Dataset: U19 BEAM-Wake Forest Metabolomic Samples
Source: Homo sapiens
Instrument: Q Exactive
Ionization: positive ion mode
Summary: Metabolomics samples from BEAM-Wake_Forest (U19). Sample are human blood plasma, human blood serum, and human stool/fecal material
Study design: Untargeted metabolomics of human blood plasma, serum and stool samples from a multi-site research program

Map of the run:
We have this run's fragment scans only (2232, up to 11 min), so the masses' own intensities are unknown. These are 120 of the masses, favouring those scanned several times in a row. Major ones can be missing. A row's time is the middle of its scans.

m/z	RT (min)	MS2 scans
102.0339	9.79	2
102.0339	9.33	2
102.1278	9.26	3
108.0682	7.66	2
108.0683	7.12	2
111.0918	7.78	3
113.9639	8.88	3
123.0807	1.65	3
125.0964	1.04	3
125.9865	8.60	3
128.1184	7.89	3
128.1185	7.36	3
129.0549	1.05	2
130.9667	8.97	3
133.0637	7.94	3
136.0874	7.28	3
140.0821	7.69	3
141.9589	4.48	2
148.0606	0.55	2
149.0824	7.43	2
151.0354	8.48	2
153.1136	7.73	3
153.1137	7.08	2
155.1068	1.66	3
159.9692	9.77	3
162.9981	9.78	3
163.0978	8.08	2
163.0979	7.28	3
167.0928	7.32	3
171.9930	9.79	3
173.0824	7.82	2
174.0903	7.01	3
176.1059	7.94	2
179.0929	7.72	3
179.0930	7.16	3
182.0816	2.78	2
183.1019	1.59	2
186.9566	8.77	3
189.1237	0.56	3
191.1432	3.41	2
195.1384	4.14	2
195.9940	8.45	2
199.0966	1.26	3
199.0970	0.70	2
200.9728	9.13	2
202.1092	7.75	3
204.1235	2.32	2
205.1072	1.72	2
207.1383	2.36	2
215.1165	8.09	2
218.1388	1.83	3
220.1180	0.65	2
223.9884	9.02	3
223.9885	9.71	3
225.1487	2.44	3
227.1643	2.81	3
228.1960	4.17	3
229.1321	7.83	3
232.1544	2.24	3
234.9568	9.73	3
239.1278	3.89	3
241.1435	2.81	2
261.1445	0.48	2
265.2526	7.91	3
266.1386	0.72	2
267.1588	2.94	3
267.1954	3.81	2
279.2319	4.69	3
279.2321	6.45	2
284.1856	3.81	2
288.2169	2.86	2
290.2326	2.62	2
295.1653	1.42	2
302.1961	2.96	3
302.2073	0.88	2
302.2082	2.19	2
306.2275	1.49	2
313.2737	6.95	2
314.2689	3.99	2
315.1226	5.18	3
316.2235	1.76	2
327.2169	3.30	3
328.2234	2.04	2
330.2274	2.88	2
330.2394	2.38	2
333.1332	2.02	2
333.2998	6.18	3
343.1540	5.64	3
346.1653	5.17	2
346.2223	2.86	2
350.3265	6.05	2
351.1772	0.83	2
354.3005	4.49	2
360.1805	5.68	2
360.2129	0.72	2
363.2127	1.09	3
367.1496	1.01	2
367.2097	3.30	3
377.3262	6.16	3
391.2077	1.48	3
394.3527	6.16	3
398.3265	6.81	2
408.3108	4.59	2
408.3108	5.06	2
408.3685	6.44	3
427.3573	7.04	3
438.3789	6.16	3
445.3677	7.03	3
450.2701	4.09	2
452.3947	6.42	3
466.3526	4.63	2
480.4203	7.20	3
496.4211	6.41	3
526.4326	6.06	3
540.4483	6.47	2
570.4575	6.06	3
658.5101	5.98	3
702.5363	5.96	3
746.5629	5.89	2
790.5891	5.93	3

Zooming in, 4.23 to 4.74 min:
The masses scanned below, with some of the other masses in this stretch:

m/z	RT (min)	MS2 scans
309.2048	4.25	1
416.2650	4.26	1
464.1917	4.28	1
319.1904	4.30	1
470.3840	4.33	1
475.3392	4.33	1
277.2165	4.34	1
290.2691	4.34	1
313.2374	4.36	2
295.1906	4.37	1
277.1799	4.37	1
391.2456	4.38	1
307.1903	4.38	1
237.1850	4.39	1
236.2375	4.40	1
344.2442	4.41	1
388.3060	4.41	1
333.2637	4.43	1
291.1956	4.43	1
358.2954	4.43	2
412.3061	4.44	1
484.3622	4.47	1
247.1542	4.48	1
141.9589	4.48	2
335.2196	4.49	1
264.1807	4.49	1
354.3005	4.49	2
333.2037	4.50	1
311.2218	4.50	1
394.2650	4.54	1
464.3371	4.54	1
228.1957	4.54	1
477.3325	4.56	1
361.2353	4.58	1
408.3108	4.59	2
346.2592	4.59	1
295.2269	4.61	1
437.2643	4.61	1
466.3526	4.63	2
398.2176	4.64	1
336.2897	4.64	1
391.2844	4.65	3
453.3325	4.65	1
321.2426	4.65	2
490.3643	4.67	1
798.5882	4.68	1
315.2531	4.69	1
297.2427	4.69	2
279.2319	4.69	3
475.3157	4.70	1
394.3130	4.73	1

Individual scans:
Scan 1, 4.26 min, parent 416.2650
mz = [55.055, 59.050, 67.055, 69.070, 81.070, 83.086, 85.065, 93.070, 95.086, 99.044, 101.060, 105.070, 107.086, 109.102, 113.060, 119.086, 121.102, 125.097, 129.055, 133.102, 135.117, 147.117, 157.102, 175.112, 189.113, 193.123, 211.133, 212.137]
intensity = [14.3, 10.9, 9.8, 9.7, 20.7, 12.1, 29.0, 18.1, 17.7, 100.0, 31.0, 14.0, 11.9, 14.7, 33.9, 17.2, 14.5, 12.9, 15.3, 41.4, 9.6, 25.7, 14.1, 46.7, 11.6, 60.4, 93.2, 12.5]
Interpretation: Likely formula C21H34O7 ([M+NH4]+, ion C21H38NO7+). Estimated probability 0.96.
Fragment ions: 55.055 = C4H7+; 59.050 = C3H7O+; 67.055 = C5H7+; 69.070 = C5H9+; 81.070 = C6H9+; 83.086 = C6H11+; 85.065 = C5H9O+; 93.070 = C7H9+; 95.086 = C7H11+; 99.044 = C5H7O2+; 101.060 = C5H9O2+; 105.070 = C8H9+; 107.086 = C8H11+; 109.102 = C8H13+; 113.060 = C6H9O2+; 119.086 = C9H11+; 121.102 = C9H13+; 125.097 = C8H13O+; 129.055 = C6H9O3+; 133.102 = C10H13+; 135.117 = C10H15+; 147.117 = C11H15+; 157.102 = C12H13+; 175.112 = C12H15O+; 189.113 = C9H17O4+; 193.123 = C12H17O2+; 211.133 = C12H19O3+

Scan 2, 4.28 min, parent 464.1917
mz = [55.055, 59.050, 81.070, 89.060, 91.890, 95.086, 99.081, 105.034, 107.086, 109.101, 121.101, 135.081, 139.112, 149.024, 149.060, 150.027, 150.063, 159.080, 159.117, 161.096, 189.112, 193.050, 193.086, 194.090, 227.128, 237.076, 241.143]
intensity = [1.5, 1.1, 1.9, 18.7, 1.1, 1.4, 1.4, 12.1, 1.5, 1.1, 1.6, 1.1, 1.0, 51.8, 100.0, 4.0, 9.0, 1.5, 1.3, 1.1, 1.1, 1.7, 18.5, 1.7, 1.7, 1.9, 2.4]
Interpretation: Likely formula C23H26O9 ([M+NH4]+, ion C23H30NO9+). Estimated probability 0.99. Likely class: Benzene and substituted derivatives.
Fragment ions: 89.060 = C4H9O2+; 105.034 = C7H5O+; 149.024 = C8H5O3+; 149.060 = C9H9O2+; 193.086 = C11H13O3+
Ranked candidates for C23H26O9 [M+NH4]+: O=C(OCCOCCOC(=O)c1ccccc1C(=O)OCCOCCO)c1ccccc1 (in silico): 0.23; none of these: 0.77

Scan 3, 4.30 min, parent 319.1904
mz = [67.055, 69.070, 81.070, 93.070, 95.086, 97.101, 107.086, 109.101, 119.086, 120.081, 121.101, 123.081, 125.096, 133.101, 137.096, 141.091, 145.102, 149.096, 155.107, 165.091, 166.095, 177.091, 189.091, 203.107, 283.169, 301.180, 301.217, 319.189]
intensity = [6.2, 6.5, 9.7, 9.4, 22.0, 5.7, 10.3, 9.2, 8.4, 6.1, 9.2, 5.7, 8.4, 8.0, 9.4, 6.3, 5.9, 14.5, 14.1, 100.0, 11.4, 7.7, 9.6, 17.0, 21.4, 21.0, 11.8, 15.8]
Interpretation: Ion formula C19H27O4+; adduct and structure open. Estimated probability 1.00.
Fragment ions: 67.055 = C5H7+; 69.070 = C5H9+; 81.070 = C6H9+; 93.070 = C7H9+; 95.086 = C7H11+; 97.101 = C7H13+; 107.086 = C8H11+; 109.101 = C8H13+; 119.086 = C9H11+; 121.101 = C9H13+; 123.081 = C8H11O+; 125.096 = C8H13O+; 133.101 = C10H13+; 137.096 = C9H13O+; 141.091 = C8H13O2+; 145.102 = C11H13+; 149.096 = C10H13O+; 155.107 = C9H15O2+; 165.091 = C10H13O2+; 177.091 = C11H13O2+; 189.091 = C12H13O2+; 203.107 = C13H15O2+; 283.169 = C19H23O2+ loss of 2 H2O; 301.180 = C19H25O3+ loss of H2O; 319.189 = C19H27O4+ (precursor)

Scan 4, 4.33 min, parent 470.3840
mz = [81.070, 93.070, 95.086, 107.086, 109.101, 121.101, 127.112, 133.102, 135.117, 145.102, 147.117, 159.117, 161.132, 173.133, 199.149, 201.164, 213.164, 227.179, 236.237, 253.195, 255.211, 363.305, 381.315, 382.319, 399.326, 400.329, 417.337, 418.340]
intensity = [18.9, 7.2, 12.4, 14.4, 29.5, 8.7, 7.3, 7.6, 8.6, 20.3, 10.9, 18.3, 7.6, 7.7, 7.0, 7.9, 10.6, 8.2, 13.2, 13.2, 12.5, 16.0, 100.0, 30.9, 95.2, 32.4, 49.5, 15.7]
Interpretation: Likely formula C27H48O5 ([M+NH4]+, ion C27H52NO5+). Estimated probability 0.99. Likely class: Steroids and steroid derivatives.
Fragment ions: 81.070 = C6H9+; 93.070 = C7H9+; 95.086 = C7H11+; 107.086 = C8H11+; 109.101 = C8H13+; 121.101 = C9H13+; 127.112 = C8H15O+; 133.102 = C10H13+; 135.117 = C10H15+; 145.102 = C11H13+; 147.117 = C11H15+; 159.117 = C12H15+; 161.132 = C12H17+; 173.133 = C13H17+; 199.149 = C15H19+; 201.164 = C15H21+; 213.164 = C16H21+; 227.179 = C17H23+; 236.237 = C16H30N+; 253.195 = C19H25+; 255.211 = C19H27+; 381.315 = C27H41O+; 399.326 = C27H43O2+; 417.337 = C27H45O3+ loss of 2 H2O + NH3
Ranked candidates for C27H48O5 [M+NH4]+: 5beta-Bufol, CC(CCCC(C)(O)CO)C1CCC2C3C(O)CC4CC(O)CCC4(C)C3CC(O)C12C: 0.14; 5b-Cholestane-3a,7a,12a,24,25-pentol, CC(CCC(O)C(C)(C)O)C1CCC2C3C(O)CC4CC(O)CCC4(C)C3CC(O)C12C: 0.08; 5b-Cholestane-3a,7a,12a,23R,25-pentol, CC(CC(O)CC(C)(C)O)C1CCC2C3C(O)CC4CC(O)CCC4(C)C3CC(O)C12C: 0.05; 5beta-cholestane-3alpha,7alpha,12alpha,24,26-pentol, CC(CO)C(O)CCC(C)C1CCC2C3C(O)CC4CC(O)CCC4(C)C3CC(O)C12C: 0.04; none of these: 0.69

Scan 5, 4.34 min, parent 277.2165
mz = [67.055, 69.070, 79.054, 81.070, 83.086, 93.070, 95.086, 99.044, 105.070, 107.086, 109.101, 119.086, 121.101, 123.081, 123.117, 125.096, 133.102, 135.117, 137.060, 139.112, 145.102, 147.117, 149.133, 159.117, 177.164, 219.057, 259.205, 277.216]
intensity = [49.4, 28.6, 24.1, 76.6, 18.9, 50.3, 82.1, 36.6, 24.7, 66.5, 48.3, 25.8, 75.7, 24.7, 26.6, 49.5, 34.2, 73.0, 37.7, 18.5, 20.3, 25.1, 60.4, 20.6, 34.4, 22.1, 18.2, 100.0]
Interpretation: Ion formula C18H29O2+; adduct and structure open. Estimated probability 1.00. Likely class: Fatty Acyls.
Fragment ions: 67.055 = C5H7+; 69.070 = C5H9+; 79.054 = C6H7+; 81.070 = C6H9+; 83.086 = C6H11+; 93.070 = C7H9+; 95.086 = C7H11+; 99.044 = C5H7O2+; 105.070 = C8H9+; 107.086 = C8H11+; 109.101 = C8H13+; 119.086 = C9H11+; 121.101 = C9H13+; 123.081 = C8H11O+; 123.117 = C9H15+; 125.096 = C8H13O+; 133.102 = C10H13+; 135.117 = C10H15+; 137.060 = C8H9O2+; 139.112 = C9H15O+; 145.102 = C11H13+; 147.117 = C11H15+; 149.133 = C11H17+; 159.117 = C12H15+; 177.164 = C13H21+; 259.205 = C18H27O+ loss of H2O; 277.216 = C18H29O2+ (precursor)

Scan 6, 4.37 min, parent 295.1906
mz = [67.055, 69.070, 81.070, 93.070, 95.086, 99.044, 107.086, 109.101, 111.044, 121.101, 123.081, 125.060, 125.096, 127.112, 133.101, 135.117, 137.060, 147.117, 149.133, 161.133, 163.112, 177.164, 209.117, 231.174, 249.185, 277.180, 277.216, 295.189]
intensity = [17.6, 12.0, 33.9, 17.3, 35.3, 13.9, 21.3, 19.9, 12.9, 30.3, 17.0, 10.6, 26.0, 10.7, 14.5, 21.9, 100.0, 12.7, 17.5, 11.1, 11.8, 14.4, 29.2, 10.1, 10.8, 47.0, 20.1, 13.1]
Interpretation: Ion formula C17H27O4+; adduct and structure open. Estimated probability 0.99.
Fragment ions: 67.055 = C5H7+; 69.070 = C5H9+; 81.070 = C6H9+; 93.070 = C7H9+; 95.086 = C7H11+; 99.044 = C5H7O2+; 107.086 = C8H11+; 109.101 = C8H13+; 111.044 = C6H7O2+; 121.101 = C9H13+; 123.081 = C8H11O+; 125.060 = C7H9O2+; 125.096 = C8H13O+; 127.112 = C8H15O+; 133.101 = C10H13+; 135.117 = C10H15+; 137.060 = C8H9O2+; 147.117 = C11H15+; 149.133 = C11H17+; 161.133 = C12H17+; 163.112 = C11H15O+; 177.164 = C13H21+; 209.117 = C12H17O3+ loss of C5H10O; 231.174 = C16H23O+ loss of CH2O2 + H2O; 249.185 = C16H25O2+ loss of CH2O2; 277.180 = C17H25O3+ loss of H2O; 295.189 = C17H27O4+ (precursor)

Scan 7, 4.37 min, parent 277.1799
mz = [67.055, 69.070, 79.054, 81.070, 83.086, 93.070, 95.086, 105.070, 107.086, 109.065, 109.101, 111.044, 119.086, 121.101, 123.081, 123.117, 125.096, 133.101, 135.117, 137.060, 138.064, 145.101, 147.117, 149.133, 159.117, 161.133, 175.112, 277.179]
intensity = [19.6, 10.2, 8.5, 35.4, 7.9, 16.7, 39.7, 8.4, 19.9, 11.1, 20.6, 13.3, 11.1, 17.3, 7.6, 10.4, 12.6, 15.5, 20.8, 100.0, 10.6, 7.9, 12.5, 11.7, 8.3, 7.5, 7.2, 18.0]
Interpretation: Ion formula C17H25O3+; adduct and structure open. Estimated probability 1.00.
Fragment ions: 67.055 = C5H7+; 69.070 = C5H9+; 79.054 = C6H7+; 81.070 = C6H9+; 83.086 = C6H11+; 93.070 = C7H9+; 95.086 = C7H11+; 105.070 = C8H9+; 107.086 = C8H11+; 109.065 = C7H9O+; 109.101 = C8H13+; 111.044 = C6H7O2+; 119.086 = C9H11+; 121.101 = C9H13+; 123.081 = C8H11O+; 123.117 = C9H15+; 125.096 = C8H13O+; 133.101 = C10H13+; 135.117 = C10H15+; 137.060 = C8H9O2+; 145.101 = C11H13+; 147.117 = C11H15+; 149.133 = C11H17+; 159.117 = C12H15+; 161.133 = C12H17+; 175.112 = C12H15O+; 277.179 = C17H25O3+ (precursor)

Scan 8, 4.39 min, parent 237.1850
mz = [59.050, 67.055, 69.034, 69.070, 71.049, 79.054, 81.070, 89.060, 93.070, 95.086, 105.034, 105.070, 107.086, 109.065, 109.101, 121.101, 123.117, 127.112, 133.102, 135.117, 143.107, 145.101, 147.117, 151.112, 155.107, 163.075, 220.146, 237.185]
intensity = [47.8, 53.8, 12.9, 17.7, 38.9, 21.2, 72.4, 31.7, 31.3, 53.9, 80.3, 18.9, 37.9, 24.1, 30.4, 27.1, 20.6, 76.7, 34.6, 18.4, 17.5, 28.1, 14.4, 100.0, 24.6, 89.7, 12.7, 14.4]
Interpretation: Likely formula C15H24O2 ([M+H]+, ion C15H25O2+). Estimated probability 0.93.
Fragment ions: 59.050 = C3H7O+; 67.055 = C5H7+; 69.034 = C4H5O+; 69.070 = C5H9+; 71.049 = C4H7O+; 79.054 = C6H7+; 81.070 = C6H9+; 93.070 = C7H9+; 95.086 = C7H11+; 105.034 = C7H5O+; 105.070 = C8H9+; 107.086 = C8H11+; 109.065 = C7H9O+; 109.101 = C8H13+; 121.101 = C9H13+; 123.117 = C9H15+; 127.112 = C8H15O+; 133.102 = C10H13+; 135.117 = C10H15+; 143.107 = C8H15O2+ loss of C7H10; 147.117 = C11H15+ loss of C4H10O2; 151.112 = C10H15O+ loss of C5H10O; 155.107 = C9H15O2+ loss of C6H10; 237.185 = C15H25O2+ (precursor)

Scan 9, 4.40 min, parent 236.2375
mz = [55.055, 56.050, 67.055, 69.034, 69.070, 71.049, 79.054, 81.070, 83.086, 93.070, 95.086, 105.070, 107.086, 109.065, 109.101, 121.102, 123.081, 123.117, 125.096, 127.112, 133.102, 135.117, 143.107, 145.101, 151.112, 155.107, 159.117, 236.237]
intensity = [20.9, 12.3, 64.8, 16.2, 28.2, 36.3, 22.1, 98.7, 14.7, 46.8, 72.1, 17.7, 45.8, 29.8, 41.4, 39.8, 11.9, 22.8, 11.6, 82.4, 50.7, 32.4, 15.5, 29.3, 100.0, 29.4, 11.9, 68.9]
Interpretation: Ion formula probably C16H30N+. Estimated probability 0.51.
Fragment ions: 55.055 = C4H7+; 56.050 = C3H6N+; 67.055 = C5H7+; 69.070 = C5H9+; 79.054 = C6H7+; 81.070 = C6H9+; 83.086 = C6H11+; 93.070 = C7H9+; 95.086 = C7H11+; 105.070 = C8H9+; 107.086 = C8H11+; 109.101 = C8H13+; 121.102 = C9H13+; 123.117 = C9H15+; 135.117 = C10H15+; 236.237 = C16H30N+ (precursor)

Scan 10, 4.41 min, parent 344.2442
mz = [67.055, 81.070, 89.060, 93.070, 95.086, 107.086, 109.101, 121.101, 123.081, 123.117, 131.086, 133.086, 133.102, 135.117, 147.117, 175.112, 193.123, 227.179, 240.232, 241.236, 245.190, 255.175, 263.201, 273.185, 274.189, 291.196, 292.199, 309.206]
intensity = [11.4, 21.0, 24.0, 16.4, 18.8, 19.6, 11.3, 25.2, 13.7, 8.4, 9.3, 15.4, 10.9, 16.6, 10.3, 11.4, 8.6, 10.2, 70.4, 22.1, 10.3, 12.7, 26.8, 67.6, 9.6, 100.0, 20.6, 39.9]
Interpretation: Ion formula C18H34NO5+; adduct and structure open. Estimated probability 0.99.
Fragment ions: 67.055 = C5H7+; 81.070 = C6H9+; 93.070 = C7H9+; 95.086 = C7H11+; 107.086 = C8H11+; 109.101 = C8H13+; 121.101 = C9H13+; 123.081 = C8H11O+; 123.117 = C9H15+; 131.086 = C10H11+; 133.102 = C10H13+; 135.117 = C10H15+; 147.117 = C11H15+; 175.112 = C12H15O+; 227.179 = C17H23+; 240.232 = C15H30NO+; 245.190 = C17H25O+; 255.175 = C18H23O+; 263.201 = C17H27O2+; 273.185 = C18H25O2+; 291.196 = C18H27O3+ loss of 2 H2O + NH3; 309.206 = C18H29O4+ loss of H2O + NH3

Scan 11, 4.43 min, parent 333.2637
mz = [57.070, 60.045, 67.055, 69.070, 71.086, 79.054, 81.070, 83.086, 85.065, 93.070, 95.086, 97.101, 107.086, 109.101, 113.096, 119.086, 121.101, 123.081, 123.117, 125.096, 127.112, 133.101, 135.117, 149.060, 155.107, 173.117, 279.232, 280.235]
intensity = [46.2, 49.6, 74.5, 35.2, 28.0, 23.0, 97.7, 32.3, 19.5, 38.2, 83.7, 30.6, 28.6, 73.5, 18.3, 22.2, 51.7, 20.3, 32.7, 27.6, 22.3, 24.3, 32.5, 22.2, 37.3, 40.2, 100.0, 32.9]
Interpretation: Likely formula C18H36O5 ([M+H]+, ion C18H37O5+). Estimated probability 0.94. Likely class: Fatty Acyls.
Fragment ions: 57.070 = C4H9+; 67.055 = C5H7+; 69.070 = C5H9+; 71.086 = C5H11+; 79.054 = C6H7+; 81.070 = C6H9+; 83.086 = C6H11+; 85.065 = C5H9O+; 93.070 = C7H9+; 95.086 = C7H11+; 97.101 = C7H13+; 107.086 = C8H11+; 109.101 = C8H13+; 113.096 = C7H13O+; 119.086 = C9H11+; 121.101 = C9H13+; 123.081 = C8H11O+; 123.117 = C9H15+; 125.096 = C8H13O+; 127.112 = C8H15O+; 133.101 = C10H13+; 135.117 = C10H15+; 155.107 = C9H15O2+; 173.117 = C9H17O3+; 279.232 = C18H31O2+ loss of 3 H2O
Ranked candidates for C18H36O5 [M+H]+: CCCCCC(O)C(O)CC(O)CCCCCCCCC(=O)O (in silico): 0.05; 9,10,13-trihydroxystearic acid, CCCCCC(O)CCC(O)C(O)CCCCCCCC(=O)O: 0.04; 9,12,13-trihydroxyoctadecanoic acid, CCCCCC(O)C(O)CCC(O)CCCCCCCC(=O)O (in silico): 0.03; none of these: 0.88

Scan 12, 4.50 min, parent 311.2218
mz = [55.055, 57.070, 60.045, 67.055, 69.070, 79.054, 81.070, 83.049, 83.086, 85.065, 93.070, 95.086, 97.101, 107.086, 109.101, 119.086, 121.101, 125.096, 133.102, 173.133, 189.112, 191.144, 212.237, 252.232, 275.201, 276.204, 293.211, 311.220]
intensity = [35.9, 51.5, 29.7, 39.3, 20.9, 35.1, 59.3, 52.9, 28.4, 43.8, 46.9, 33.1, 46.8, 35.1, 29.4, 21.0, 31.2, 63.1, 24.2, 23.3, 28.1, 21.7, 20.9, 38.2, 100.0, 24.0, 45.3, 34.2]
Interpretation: Ion formula C18H31O4+; adduct and structure open. Estimated probability 1.00. Likely class: Fatty Acyls.
Fragment ions: 55.055 = C4H7+; 57.070 = C4H9+; 67.055 = C5H7+; 69.070 = C5H9+; 79.054 = C6H7+; 81.070 = C6H9+; 83.049 = C5H7O+; 83.086 = C6H11+; 85.065 = C5H9O+; 93.070 = C7H9+; 95.086 = C7H11+; 97.101 = C7H13+; 107.086 = C8H11+; 109.101 = C8H13+; 119.086 = C9H11+; 121.101 = C9H13+; 125.096 = C8H13O+; 133.102 = C10H13+; 189.112 = C9H17O4+; 191.144 = C13H19O+; 275.201 = C18H27O2+ loss of 2 H2O; 293.211 = C18H29O3+ loss of H2O; 311.220 = C18H31O4+ (precursor)

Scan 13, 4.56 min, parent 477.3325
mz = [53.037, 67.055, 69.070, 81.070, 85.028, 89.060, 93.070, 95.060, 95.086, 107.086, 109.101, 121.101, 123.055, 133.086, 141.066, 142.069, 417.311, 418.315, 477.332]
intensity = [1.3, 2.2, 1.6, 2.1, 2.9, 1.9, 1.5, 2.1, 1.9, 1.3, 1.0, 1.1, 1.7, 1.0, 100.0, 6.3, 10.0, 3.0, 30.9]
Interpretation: Ion formula probably C27H45N2O5+. This scan alone may not settle the call. Estimated probability 0.80.
Fragment ions: 141.066 = C6H9N2O2+; 417.311 = C25H41N2O3+ loss of C2H4O2; 477.332 = C27H45N2O5+ (precursor)

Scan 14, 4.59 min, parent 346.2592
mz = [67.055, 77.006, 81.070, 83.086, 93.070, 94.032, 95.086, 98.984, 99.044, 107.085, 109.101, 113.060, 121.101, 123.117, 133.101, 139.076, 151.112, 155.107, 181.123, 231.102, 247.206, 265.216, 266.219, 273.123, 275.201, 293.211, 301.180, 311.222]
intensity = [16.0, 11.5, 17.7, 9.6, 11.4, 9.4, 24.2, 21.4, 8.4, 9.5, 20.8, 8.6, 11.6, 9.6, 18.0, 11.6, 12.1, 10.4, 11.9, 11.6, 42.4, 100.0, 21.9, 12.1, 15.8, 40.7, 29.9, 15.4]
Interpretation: Likely formula C18H32O5 ([M+NH4]+, ion C18H36NO5+). Estimated probability 0.94.
Fragment ions: 67.055 = C5H7+; 81.070 = C6H9+; 83.086 = C6H11+; 93.070 = C7H9+; 95.086 = C7H11+; 99.044 = C5H7O2+; 107.085 = C8H11+; 109.101 = C8H13+; 113.060 = C6H9O2+; 121.101 = C9H13+; 123.117 = C9H15+; 133.101 = C10H13+; 139.076 = C8H11O2+; 151.112 = C10H15O+; 155.107 = C9H15O2+; 181.123 = C11H17O2+; 247.206 = C17H27O+; 265.216 = C17H29O2+; 275.201 = C18H27O2+; 293.211 = C18H29O3+ loss of 2 H2O + NH3; 311.222 = C18H31O4+ loss of H2O + NH3

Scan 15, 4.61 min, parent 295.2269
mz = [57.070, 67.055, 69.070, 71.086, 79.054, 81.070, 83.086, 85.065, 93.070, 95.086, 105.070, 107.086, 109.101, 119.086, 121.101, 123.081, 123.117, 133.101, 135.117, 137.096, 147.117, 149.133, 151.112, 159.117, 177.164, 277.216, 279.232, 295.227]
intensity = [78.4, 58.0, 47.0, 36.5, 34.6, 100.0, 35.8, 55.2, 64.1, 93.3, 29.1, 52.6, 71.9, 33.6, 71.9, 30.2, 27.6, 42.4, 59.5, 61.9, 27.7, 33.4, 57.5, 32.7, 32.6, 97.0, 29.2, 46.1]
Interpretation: Ion formula C18H31O3+; adduct and structure open. Estimated probability 1.00.
Fragment ions: 57.070 = C4H9+; 67.055 = C5H7+; 69.070 = C5H9+; 71.086 = C5H11+; 79.054 = C6H7+; 81.070 = C6H9+; 83.086 = C6H11+; 85.065 = C5H9O+; 93.070 = C7H9+; 95.086 = C7H11+; 105.070 = C8H9+; 107.086 = C8H11+; 109.101 = C8H13+; 119.086 = C9H11+; 121.101 = C9H13+; 123.081 = C8H11O+; 123.117 = C9H15+; 133.101 = C10H13+; 135.117 = C10H15+; 137.096 = C9H13O+; 147.117 = C11H15+; 149.133 = C11H17+; 151.112 = C10H15O+; 159.117 = C12H15+; 177.164 = C13H21+; 277.216 = C18H29O2+ loss of H2O; 295.227 = C18H31O3+ (precursor)

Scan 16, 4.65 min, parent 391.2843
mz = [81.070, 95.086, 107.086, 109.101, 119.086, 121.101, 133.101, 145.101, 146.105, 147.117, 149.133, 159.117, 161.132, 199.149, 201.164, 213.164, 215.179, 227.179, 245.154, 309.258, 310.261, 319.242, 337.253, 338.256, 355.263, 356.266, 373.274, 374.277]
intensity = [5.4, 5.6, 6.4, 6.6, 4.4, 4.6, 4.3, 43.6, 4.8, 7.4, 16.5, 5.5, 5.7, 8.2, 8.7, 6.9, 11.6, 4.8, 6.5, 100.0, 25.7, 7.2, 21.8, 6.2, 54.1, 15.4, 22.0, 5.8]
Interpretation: 12-Ketolithocholic acid, C24H38O4, [M+H]+, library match (level 2). SMILES CC(CCC(=O)O)C1CCC2C3CCC4CC(O)CCC4(C)C3CC(=O)C12C A positional isomer or stereoisomer could give the same spectrum. (Lipids and lipid-like molecules > Steroids and steroid derivatives).
Fragment ions: 81.070 = C6H9+; 95.086 = C7H11+; 107.086 = C8H11+; 109.101 = C8H13+; 119.086 = C9H11+; 121.101 = C9H13+; 133.101 = C10H13+; 145.101 = C11H13+; 147.117 = C11H15+; 149.133 = C11H17+; 159.117 = C12H15+; 161.132 = C12H17+; 199.149 = C15H19+; 201.164 = C15H21+; 213.164 = C16H21+; 215.179 = C16H23+; 227.179 = C17H23+; 245.154 = C16H21O2+; 309.258 = C23H33+; 319.242 = C24H31+; 337.253 = C24H33O+ loss of 3 H2O; 355.263 = C24H35O2+ loss of 2 H2O; 373.274 = C24H37O3+ loss of H2O

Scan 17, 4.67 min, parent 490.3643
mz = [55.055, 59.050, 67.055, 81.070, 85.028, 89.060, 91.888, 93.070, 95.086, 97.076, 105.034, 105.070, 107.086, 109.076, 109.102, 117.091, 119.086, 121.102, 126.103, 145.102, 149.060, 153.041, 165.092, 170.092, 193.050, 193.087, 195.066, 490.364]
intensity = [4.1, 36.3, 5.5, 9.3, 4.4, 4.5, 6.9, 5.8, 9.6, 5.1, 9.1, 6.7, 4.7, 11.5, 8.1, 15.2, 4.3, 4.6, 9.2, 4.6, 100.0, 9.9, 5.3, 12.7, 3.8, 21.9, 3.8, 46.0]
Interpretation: Ion formula probably C28H48N3O4+. Estimated probability 0.59.
Fragment ions: 55.055 = C4H7+; 59.050 = C3H7O+; 67.055 = C5H7+; 81.070 = C6H9+; 85.028 = C4H5O2+; 93.070 = C7H9+; 95.086 = C7H11+; 97.076 = C5H9N2+; 105.034 = C7H5O+; 105.070 = C8H9+; 107.086 = C8H11+; 109.076 = C6H9N2+; 109.102 = C8H13+; 117.091 = C6H13O2+; 119.086 = C9H11+; 121.102 = C9H13+; 126.103 = C6H12N3+; 145.102 = C11H13+; 149.060 = C9H9O2+; 165.092 = C10H13O2+; 170.092 = C7H12N3O2+; 193.087 = C11H13O3+; 490.364 = C28H48N3O4+ (precursor)

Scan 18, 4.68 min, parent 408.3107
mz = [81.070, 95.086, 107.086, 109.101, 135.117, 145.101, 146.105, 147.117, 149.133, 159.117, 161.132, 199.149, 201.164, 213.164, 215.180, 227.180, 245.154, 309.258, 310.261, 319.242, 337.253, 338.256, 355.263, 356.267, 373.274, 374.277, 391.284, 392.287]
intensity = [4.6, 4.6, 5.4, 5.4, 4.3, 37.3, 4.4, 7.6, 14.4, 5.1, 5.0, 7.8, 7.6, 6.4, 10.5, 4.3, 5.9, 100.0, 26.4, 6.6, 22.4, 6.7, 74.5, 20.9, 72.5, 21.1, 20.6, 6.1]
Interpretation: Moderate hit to 12-Ketolithocholic acid, CC(CCC(=O)O)C1CCC2C3CCC4CC(O)CCC4(C)C3CC(=O)C12C; C24H38O4 as [M+NH4]+. The formula is firmer than the structure. Compound class: Lipids and lipid-like molecules > Steroids and steroid derivatives.
Fragment ions: 81.070 = C6H9+; 95.086 = C7H11+; 107.086 = C8H11+; 109.101 = C8H13+; 135.117 = C10H15+; 145.101 = C11H13+; 147.117 = C11H15+; 149.133 = C11H17+; 159.117 = C12H15+; 161.132 = C12H17+; 199.149 = C15H19+; 201.164 = C15H21+; 213.164 = C16H21+; 215.180 = C16H23+; 309.258 = C23H33+; 337.253 = C24H33O+; 355.263 = C24H35O2+ loss of 2 H2O + NH3; 373.274 = C24H37O3+ loss of H2O + NH3; 391.284 = C24H39O4+ loss of NH3

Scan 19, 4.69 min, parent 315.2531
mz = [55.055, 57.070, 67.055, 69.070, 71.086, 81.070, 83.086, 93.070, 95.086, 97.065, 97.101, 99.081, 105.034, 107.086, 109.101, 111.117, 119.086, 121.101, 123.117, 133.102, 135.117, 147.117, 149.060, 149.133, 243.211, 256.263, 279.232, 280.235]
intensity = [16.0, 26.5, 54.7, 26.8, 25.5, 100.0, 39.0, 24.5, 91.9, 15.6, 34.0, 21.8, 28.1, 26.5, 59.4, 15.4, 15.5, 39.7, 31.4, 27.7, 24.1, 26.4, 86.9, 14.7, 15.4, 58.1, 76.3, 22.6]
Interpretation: A weak lead: FA 18:1;O2, C18H34O4, [M+H]+. Estimated probability 0.51.
Fragment ions: 55.055 = C4H7+; 57.070 = C4H9+; 67.055 = C5H7+; 69.070 = C5H9+; 71.086 = C5H11+; 81.070 = C6H9+; 83.086 = C6H11+; 93.070 = C7H9+; 95.086 = C7H11+; 97.065 = C6H9O+; 97.101 = C7H13+; 99.081 = C6H11O+; 105.034 = C7H5O+; 107.086 = C8H11+; 109.101 = C8H13+; 111.117 = C8H15+; 119.086 = C9H11+; 121.101 = C9H13+; 123.117 = C9H15+; 133.102 = C10H13+; 135.117 = C10H15+; 147.117 = C11H15+; 149.133 = C11H17+; 243.211 = C18H27+; 279.232 = C18H31O2+ loss of 2 H2O

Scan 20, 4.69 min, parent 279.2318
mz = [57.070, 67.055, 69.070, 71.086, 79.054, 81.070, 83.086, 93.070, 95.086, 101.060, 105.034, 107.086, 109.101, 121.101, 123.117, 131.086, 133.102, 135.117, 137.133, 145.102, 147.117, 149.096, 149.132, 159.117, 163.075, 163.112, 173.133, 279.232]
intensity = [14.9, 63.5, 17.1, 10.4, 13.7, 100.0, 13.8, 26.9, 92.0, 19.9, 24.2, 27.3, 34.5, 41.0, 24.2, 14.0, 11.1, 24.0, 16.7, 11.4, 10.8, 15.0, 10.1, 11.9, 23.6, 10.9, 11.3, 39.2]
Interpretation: Appears at about the same time as scan 19, and together they fit one molecule, C18H34O4, as [M+H]+ there and [M+H-2H2O]+ here. So this ion is probably C18H31O2+.
Fragment ions: 57.070 = C4H9+; 67.055 = C5H7+; 69.070 = C5H9+; 71.086 = C5H11+; 79.054 = C6H7+; 81.070 = C6H9+; 83.086 = C6H11+; 93.070 = C7H9+; 95.086 = C7H11+; 101.060 = C5H9O2+; 105.034 = C7H5O+; 107.086 = C8H11+; 109.101 = C8H13+; 121.101 = C9H13+; 123.117 = C9H15+; 131.086 = C10H11+; 133.102 = C10H13+; 135.117 = C10H15+; 137.133 = C10H17+; 145.102 = C11H13+; 147.117 = C11H15+; 149.096 = C10H13O+; 149.132 = C11H17+; 163.112 = C11H15O+; 279.232 = C18H31O2+ (precursor)

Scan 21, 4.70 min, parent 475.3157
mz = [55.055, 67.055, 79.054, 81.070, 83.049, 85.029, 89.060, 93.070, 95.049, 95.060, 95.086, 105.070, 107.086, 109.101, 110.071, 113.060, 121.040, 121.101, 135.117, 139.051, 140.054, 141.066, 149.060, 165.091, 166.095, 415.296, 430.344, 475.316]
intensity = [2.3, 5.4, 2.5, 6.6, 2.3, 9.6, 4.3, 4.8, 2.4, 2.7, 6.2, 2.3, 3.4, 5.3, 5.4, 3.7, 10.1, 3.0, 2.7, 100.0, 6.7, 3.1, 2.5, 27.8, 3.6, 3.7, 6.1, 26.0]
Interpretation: Small ions: 165.091 C10H13O2+, 139.051 C6H7N2O2+, 110.071 C5H8N3+, 109.101 C8H13+, 95.086 C7H11+, 85.029 C4H5O2+, 81.070 C6H9+, 67.055 C5H7+. Formula candidates: C27H43N2O5+, score 0.10.

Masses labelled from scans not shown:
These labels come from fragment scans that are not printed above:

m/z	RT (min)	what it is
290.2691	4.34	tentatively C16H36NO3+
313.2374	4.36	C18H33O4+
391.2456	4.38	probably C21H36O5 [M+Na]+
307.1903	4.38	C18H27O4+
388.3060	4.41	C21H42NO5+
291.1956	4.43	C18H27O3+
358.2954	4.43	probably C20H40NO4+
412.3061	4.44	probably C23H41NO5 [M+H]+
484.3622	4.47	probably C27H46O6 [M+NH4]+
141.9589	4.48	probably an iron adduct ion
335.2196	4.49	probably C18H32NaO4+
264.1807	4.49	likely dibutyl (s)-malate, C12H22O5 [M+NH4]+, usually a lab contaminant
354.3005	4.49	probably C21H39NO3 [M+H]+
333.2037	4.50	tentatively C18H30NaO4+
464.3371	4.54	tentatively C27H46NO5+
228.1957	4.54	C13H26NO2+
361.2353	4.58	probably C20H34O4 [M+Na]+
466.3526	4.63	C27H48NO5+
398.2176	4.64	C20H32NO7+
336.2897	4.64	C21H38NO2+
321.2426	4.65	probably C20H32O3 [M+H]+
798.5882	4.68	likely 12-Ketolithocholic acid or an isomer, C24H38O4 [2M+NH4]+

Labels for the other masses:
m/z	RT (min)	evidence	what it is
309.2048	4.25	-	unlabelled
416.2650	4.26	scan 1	probably C21H34O7 [M+NH4]+
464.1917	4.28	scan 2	probably C23H26O9 [M+NH4]+
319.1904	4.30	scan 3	C19H27O4+
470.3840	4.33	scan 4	probably C27H48O5 [M+NH4]+
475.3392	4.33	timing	probably [M+Na]+ of the molecule that gives 470.3840 (C27H48O5)
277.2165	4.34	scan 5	C18H29O2+
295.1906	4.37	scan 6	C17H27O4+
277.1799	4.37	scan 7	C17H25O3+
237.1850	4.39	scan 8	probably C15H24O2 [M+H]+
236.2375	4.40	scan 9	tentatively C16H30N+
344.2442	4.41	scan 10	C18H34NO5+
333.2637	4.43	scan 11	probably C18H36O5 [M+H]+
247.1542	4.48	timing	probably [M+H]+ of the molecule that gives 264.1807 (likely dibutyl (s)-malate), usually a lab contaminant
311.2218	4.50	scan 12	C18H31O4+
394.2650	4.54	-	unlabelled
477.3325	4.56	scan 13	tentatively C27H45N2O5+
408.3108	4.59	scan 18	tentatively 12-Ketolithocholic acid or an isomer, C24H38O4 [M+NH4]+
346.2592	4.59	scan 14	probably C18H32O5 [M+NH4]+
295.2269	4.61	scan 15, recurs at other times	C18H31O3+ (perhaps background, or a peak's tail)
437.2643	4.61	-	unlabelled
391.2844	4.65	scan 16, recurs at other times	putatively 12-Ketolithocholic acid, C24H38O4 [M+H]+ (perhaps background, or a peak's tail)
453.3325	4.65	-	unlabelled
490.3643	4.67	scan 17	tentatively C28H48N3O4+
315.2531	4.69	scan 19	tentatively FA 18:1;O2, C18H34O4 [M+H]+
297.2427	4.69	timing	probably [M+H-H2O]+ of the molecule that gives 315.2531 (tentatively FA 18:1;O2)
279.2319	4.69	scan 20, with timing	probably [M+H-2H2O]+ of the molecule that gives 315.2531 (tentatively FA 18:1;O2)
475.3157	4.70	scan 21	unlabelled
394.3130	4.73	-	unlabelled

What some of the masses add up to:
- At 4.33 min, 2 masses probably come from one molecule, C27H48O5: 470.3840 [M+NH4]+ and 475.3392 [M+Na]+.
- At 4.49 min, 2 masses probably come from one molecule, likely dibutyl (s)-malate (C12H22O5), usually a lab contaminant: 264.1807 [M+NH4]+ and 247.1542 [M+H]+.
- At 4.69 min, 3 masses probably come from one molecule, tentatively FA 18:1;O2 (C18H34O4): 315.2531 [M+H]+, 297.2427 [M+H-H2O]+ and 279.2319 [M+H-2H2O]+.